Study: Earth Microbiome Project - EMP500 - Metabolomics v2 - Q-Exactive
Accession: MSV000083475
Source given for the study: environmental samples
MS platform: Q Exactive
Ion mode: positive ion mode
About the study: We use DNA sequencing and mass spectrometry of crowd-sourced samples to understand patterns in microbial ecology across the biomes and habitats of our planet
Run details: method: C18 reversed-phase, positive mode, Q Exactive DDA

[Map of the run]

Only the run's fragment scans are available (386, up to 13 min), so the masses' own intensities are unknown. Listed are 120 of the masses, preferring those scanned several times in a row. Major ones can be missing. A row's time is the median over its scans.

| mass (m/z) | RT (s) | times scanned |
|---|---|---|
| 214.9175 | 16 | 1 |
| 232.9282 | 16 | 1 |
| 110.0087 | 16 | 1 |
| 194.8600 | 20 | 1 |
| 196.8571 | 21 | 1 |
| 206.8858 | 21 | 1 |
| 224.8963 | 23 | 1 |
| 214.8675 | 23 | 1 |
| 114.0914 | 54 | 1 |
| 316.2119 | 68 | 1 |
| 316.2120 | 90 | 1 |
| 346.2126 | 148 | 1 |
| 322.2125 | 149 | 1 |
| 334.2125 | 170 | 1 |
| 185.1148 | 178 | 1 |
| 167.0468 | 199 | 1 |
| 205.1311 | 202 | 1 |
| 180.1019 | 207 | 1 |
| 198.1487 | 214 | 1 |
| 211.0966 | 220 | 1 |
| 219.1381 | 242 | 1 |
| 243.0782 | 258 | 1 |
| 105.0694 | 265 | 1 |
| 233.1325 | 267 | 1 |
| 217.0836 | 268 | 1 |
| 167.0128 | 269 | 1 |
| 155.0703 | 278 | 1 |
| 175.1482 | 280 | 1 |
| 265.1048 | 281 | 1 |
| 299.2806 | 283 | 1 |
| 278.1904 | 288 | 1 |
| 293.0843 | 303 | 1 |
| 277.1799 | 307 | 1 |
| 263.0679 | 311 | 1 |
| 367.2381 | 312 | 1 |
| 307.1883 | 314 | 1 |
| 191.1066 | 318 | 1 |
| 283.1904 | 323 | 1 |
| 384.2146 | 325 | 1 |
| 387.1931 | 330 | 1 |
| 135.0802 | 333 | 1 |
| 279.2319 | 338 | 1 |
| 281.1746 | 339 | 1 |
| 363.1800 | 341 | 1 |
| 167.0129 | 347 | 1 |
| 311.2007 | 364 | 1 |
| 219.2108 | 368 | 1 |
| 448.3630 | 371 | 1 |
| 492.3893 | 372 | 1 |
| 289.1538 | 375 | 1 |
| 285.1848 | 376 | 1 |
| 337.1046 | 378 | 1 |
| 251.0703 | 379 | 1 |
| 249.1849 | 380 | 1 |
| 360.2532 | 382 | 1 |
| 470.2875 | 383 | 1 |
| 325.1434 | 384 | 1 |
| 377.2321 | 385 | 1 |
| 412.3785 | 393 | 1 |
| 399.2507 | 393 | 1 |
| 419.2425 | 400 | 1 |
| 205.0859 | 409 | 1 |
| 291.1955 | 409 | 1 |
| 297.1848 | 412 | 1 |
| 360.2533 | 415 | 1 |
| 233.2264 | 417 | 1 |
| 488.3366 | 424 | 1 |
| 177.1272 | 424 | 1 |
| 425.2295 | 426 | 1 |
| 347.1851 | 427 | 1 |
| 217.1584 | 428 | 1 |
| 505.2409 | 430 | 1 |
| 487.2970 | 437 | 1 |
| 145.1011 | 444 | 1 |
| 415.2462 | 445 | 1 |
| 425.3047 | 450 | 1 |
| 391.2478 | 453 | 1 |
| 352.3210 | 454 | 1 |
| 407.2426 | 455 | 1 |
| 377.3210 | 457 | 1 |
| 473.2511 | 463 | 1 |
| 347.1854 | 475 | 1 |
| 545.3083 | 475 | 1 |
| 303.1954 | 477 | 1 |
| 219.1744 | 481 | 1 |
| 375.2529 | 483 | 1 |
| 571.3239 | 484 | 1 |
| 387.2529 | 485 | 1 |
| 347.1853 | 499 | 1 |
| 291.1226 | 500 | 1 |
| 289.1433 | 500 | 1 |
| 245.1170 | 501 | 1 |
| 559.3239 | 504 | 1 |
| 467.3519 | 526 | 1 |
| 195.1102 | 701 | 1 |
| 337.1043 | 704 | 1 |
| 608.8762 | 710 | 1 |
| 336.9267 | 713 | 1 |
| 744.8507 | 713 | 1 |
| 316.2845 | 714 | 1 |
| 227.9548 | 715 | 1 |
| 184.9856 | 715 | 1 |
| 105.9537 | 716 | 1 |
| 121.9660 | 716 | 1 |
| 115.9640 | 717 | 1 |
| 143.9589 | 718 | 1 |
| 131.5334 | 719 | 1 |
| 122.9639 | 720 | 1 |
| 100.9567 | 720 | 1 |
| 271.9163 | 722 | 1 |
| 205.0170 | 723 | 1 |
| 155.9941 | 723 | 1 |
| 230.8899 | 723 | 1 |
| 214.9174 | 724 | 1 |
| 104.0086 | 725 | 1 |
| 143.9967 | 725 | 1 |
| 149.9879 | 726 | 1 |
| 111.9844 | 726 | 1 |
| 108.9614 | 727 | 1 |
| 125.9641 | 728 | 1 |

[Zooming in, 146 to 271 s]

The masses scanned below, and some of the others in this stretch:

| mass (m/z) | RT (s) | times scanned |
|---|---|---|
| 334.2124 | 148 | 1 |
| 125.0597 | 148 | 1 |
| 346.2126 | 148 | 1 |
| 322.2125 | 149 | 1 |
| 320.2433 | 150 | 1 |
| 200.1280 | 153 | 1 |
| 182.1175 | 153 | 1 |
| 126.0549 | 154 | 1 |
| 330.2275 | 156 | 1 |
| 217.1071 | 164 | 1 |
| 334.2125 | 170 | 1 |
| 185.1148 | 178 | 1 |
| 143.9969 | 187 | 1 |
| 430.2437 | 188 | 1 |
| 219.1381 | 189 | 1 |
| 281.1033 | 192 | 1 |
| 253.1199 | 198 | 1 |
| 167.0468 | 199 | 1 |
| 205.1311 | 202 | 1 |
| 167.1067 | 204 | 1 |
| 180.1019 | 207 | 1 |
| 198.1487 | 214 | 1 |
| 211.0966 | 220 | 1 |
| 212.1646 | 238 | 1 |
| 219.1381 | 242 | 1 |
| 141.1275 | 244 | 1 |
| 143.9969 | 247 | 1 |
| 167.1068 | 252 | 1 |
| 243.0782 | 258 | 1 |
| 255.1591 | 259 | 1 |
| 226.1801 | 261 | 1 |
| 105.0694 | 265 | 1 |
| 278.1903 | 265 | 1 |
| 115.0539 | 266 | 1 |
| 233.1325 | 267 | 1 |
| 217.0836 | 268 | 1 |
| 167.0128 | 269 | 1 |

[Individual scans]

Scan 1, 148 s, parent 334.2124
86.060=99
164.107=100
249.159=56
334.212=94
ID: Likely formula C18H27N3O3 ([M+H]+, ion C18H28N3O3+). Confidence 0.82.
Annotated peaks: 334.212 C18H28N3O3+ (precursor) | 249.159 C14H21N2O2+ loss of C4H7NO | 164.107 C10H14NO+ | 86.060 C4H8NO+

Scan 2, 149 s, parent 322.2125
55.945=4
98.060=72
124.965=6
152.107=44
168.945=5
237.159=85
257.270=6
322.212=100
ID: Likely formula C17H27N3O3 ([M+H]+, ion C17H28N3O3+). Confidence 0.72.
Annotated peaks: 322.212 C17H28N3O3+ (precursor) | 237.159 C13H21N2O2+ loss of C4H7NO | 152.107 C9H14NO+ | 98.060 C5H8NO+

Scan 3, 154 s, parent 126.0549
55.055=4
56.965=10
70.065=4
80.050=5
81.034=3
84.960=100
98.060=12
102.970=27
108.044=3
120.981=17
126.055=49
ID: Likely formula C6H7NO2 ([M+H]+, ion C6H8NO2+). Some main peaks are unassigned, so the spectrum may be mixed.

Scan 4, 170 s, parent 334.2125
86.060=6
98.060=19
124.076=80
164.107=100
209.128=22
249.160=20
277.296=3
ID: Likely formula C18H27N3O3 ([M+H]+, ion C18H28N3O3+). Confidence 0.92.
Annotated peaks: 249.160 C14H21N2O2+ loss of C4H7NO | 209.128 C11H17N2O2+ | 164.107 C10H14NO+ | 124.076 C7H10NO+ | 98.060 C5H8NO+ | 86.060 C4H8NO+
Chance of each structure for C18H27N3O3 [M+H]+: O=C1CCCN1C=CCC(CCN1CCCC1=O)N1CCCC1=O (in silico), p=0.07 | O=C1CCCN1C1CC(N2CCCC2=O)CC(N2CCCC2=O)C1 (in silico), p=0.03 | something else, p=0.90

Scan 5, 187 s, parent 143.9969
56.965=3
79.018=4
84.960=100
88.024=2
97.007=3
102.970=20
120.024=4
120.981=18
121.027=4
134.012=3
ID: Probably not a sample metabolite as such: calcium adduct ion, CaC4H5N2Na+. Confidence 0.80.

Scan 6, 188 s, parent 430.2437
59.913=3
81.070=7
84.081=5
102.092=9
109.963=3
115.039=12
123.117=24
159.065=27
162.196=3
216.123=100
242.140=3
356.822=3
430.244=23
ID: Likely COC(=O)CCC(=O)OCCN1C(C)(C)CC(OC(=O)CCC(=O)OC)CC1(C)C (C21H35NO8, [M+H]+). Confidence 0.77. Class: Carboxylic acids and derivatives.
Annotated peaks: 430.244 C21H36NO8+ (precursor) | 216.123 C10H18NO4+ | 159.065 C7H11O4+ (*CCOC(=O)CCC(=O)OC) | 123.117 C9H15+ | 115.039 C5H7O3+ (*C(=O)CCC(=O)OC) | 102.092 C5H12NO+ | 84.081 C5H10N+ tetrahydropyridinium (piperidine type) | 81.070 C6H9+
Chance of each structure for C21H35NO8 [M+H]+: COC(=O)CCC(=O)OCCN1C(C)(C)CC(OC(=O)CCC(=O)OC)CC1(C)C, p=0.77 | something else, p=0.23

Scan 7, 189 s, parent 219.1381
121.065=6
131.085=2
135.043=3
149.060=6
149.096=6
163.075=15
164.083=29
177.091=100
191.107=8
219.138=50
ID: Ion formula C14H19O2+; adduct and structure open. May be an in-source fragment. Confidence 0.99.
Annotated peaks: 219.138 C14H19O2+ (precursor) | 191.107 C12H15O2+ loss of C2H4 | 177.091 C11H13O2+ loss of C3H6 | 164.083 C10H12O2+• | 163.075 C10H11O2+ loss of C4H8 | 149.096 C10H13O+ loss of C4H6O | 149.060 C9H9O2+ loss of C5H10 | 121.065 C8H9O+ loss of C6H10O

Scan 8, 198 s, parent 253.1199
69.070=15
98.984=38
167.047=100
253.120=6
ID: Ion formula probably C10H22O5P+. Confidence 0.71. Class: Organic phosphoric acids and derivatives.
Annotated peaks: 253.120 C10H22O5P+ (precursor) | 167.047 C5H12O4P+ loss of C5H10O | 98.984 H4O4P+ | 69.070 C5H9+
Chance of each structure for C10H21O5P [M+H]+: CC(C)(CO)COP1(=O)OCC(C)(C)CO1 (in silico), p=0.14 | CCC(OP1(=O)OCC(C)(C)CO1)C(C)O, p=0.07 | something else, p=0.79

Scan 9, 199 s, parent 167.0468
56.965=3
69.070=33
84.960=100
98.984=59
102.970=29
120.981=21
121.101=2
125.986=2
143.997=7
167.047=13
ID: Ion formula C5H12O4P+; adduct and structure open. This scan alone may not settle the call. Some main peaks are unassigned, so the spectrum may be mixed.

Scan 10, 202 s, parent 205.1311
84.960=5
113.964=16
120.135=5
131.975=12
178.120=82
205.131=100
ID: Ion formula probably C10H18N2NaO+. Confidence 0.51.
Annotated peaks: 205.131 C10H18N2NaO+ (precursor) | 178.120 C9H17NNaO+ loss of HCN

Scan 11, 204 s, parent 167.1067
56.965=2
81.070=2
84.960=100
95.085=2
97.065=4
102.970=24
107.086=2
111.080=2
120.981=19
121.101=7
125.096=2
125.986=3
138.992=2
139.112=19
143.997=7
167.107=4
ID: Ion formula C10H15O2+; adduct and structure open. Some main peaks are unassigned, so the spectrum may be mixed.

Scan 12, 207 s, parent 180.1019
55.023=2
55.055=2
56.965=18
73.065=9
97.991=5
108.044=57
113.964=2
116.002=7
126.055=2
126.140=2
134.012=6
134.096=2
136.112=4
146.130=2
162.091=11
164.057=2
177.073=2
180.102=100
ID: Ion formula C10H14NO2+; adduct and structure open. Confidence 1.00.
Annotated peaks: 180.102 C10H14NO2+ (precursor) | 162.091 C10H12NO+ loss of H2O | 136.112 C9H14N+ loss of CO2 | 134.096 C9H12N+ loss of CH2O2 | 126.055 C6H8NO2+ loss of C4H6 | 108.044 C6H6NO+ loss of C4H8O | 73.065 C4H9O+

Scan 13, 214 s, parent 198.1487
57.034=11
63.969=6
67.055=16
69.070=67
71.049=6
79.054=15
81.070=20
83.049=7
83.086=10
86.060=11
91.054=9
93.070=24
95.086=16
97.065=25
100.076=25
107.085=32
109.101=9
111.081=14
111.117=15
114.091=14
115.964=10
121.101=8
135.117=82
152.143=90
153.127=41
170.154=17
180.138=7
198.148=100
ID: Ion formula C11H20NO2+; adduct and structure open. Confidence 1.00.
Annotated peaks: 198.148 C11H20NO2+ (precursor) | 180.138 C11H18NO+ loss of H2O | 170.154 C10H20NO+ loss of CO | 153.127 C10H17O+ loss of CH3NO | 152.143 C10H18N+ loss of CH2O2 | 135.117 C10H15+ loss of CH5NO2 | 121.101 C9H13+ loss of C2H7NO2 | 114.091 C6H12NO+ loss of C5H8O | 111.117 C8H15+ loss of C3H5NO2 | 111.081 C7H11O+ loss of C4H9NO | 109.101 C8H13+ loss of C3H7NO2 | 107.085 C8H11+ loss of C3H9NO2 | 100.076 C5H10NO+ loss of C6H10O | 97.065 C6H9O+ | 95.086 C7H11+ | 93.070 C7H9+ | 91.054 C7H7+ | 86.060 C4H8NO+ | 83.086 C6H11+ | 83.049 C5H7O+ | 81.070 C6H9+ | 79.054 C6H7+ | 71.049 C4H7O+ | 69.070 C5H9+ | 67.055 C5H7+ | 57.034 C3H5O+
Chance of each structure: azacyclododecane-2,12-dione, O=C1CCCCCCCCCC(=O)N1 as [M+H]+, p=0.09 | 11-amino-11-oxoundecanoic acid, NC(=O)CCCCCCCCCC(=O)O as [M+H-H2O]+ (in silico), p=0.03 | something else, p=0.88

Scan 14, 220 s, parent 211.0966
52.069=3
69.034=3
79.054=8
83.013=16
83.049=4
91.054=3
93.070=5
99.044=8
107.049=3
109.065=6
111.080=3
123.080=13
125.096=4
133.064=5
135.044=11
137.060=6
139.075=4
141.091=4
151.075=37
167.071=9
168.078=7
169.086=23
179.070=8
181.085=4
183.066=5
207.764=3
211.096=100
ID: Ion formula C11H15O4+; adduct and structure open. Confidence 1.00.
Annotated peaks: 211.096 C11H15O4+ (precursor) | 183.066 C9H11O4+ loss of C2H4 | 181.085 C10H13O3+ loss of CH2O | 179.070 C10H11O3+ loss of CH4O | 169.086 C9H13O3+ loss of C2H2O | 168.078 C9H12O3+• | 167.071 C9H11O3+ loss of C2H4O | 151.075 C9H11O2+ loss of C2H4O2 | 141.091 C8H13O2+ loss of C3H2O2 | 139.075 C8H11O2+ loss of C3H4O2 | 137.060 C8H9O2+ loss of C3H6O2 | 135.044 C8H7O2+ loss of C3H8O2 | 133.064 C9H9O+ loss of C2H6O3 | 125.096 C8H13O+ loss of C3H2O3 | 123.080 C8H11O+ loss of C3H4O3 | 111.080 C7H11O+ | 109.065 C7H9O+ | 107.049 C7H7O+ | 99.044 C5H7O2+ | 93.070 C7H9+ | 91.054 C7H7+ | 83.049 C5H7O+ | 83.013 C4H3O2+ | 79.054 C6H7+ | 69.034 C4H5O+

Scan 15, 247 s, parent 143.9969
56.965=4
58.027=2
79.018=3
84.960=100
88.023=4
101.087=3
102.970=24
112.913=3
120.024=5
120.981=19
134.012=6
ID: Reads as inorganic or metal-containing ion. Confidence 0.80.

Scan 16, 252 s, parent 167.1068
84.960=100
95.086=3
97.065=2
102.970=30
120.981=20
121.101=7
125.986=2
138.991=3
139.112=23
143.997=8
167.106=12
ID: Ion formula C10H15O2+; adduct and structure open. Some main peaks are unassigned, so the spectrum may be mixed.

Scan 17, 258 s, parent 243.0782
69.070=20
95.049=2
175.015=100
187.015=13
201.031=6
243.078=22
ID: Likely formula C11H15O4P ([M+H]+, ion C11H16O4P+). Confidence 0.78.
Annotated peaks: 243.078 C11H16O4P+ (precursor) | 201.031 C8H10O4P+ loss of C3H6 | 187.015 C7H8O4P+ loss of C4H8 | 175.015 C6H8O4P+ loss of C5H8 | 69.070 C5H9+
Chance of each structure for C11H15O4P [M+H]+: CC1(C)COP(=O)(Oc2ccccc2)OC1, p=0.49 | CC1(C)CCOP(=O)(Oc2ccccc2)O1, p=0.08 | CC1CC(C)OP(=O)(Oc2ccccc2)O1, p=0.03 | something else, p=0.40

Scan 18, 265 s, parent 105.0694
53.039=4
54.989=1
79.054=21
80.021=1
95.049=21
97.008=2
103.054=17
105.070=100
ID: Ion formula C8H9+; adduct and structure open.

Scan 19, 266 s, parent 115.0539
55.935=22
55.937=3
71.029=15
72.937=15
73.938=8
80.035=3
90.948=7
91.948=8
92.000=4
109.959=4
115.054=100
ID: Reads as inorganic or metal-containing ion. This scan alone may not settle the call. Confidence 0.78.

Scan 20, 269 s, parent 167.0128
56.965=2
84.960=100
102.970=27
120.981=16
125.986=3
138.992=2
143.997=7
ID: Reads as inorganic or metal-containing ion. Confidence 0.80.

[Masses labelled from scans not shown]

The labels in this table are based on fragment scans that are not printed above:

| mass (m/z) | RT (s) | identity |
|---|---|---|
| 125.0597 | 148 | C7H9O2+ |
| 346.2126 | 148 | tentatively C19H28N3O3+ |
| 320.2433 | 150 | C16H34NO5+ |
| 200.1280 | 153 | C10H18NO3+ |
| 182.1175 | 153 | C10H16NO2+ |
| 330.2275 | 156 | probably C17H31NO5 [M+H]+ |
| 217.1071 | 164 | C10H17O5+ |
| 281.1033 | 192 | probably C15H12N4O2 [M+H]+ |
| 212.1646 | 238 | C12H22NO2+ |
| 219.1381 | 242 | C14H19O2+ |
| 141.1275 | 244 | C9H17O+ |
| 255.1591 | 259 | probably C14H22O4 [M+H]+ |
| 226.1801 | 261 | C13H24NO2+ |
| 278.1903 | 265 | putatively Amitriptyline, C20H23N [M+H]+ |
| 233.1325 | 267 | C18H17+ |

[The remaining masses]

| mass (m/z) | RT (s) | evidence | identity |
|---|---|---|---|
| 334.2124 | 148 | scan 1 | probably C18H27N3O3 [M+H]+ |
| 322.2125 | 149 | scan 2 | probably C17H27N3O3 [M+H]+ |
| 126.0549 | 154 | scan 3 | probably C6H7NO2 [M+H]+ (the spectrum may be mixed) |
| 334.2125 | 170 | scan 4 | probably C18H27N3O3 [M+H]+ |
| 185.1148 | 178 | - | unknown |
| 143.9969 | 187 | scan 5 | probably a calcium adduct ion |
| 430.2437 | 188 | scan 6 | likely COC(=O)CCC(=O)OCCN1C(C)(C)CC(OC(=O)CCC(=O)OC)CC1(C)C, C21H35NO8 [M+H]+, usually a lab contaminant |
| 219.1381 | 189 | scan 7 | C14H19O2+ |
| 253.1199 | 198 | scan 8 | tentatively C10H22O5P+ |
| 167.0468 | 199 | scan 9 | probably C5H12O4P+ (the spectrum may be mixed) |
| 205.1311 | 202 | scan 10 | tentatively C10H18N2NaO+ |
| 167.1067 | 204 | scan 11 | probably C10H15O2+ (the spectrum may be mixed) |
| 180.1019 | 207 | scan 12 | C10H14NO2+ |
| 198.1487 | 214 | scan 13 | C11H20NO2+ |
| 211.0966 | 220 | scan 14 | C11H15O4+ |
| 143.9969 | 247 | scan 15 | probably an inorganic or metal-containing ion |
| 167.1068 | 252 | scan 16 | probably C10H15O2+ (the spectrum may be mixed) |
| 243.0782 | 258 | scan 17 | probably C11H15O4P [M+H]+ |
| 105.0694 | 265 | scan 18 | probably C8H9+ |
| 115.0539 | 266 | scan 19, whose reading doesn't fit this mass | unknown |
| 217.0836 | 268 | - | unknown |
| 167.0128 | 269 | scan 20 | probably an inorganic or metal-containing ion |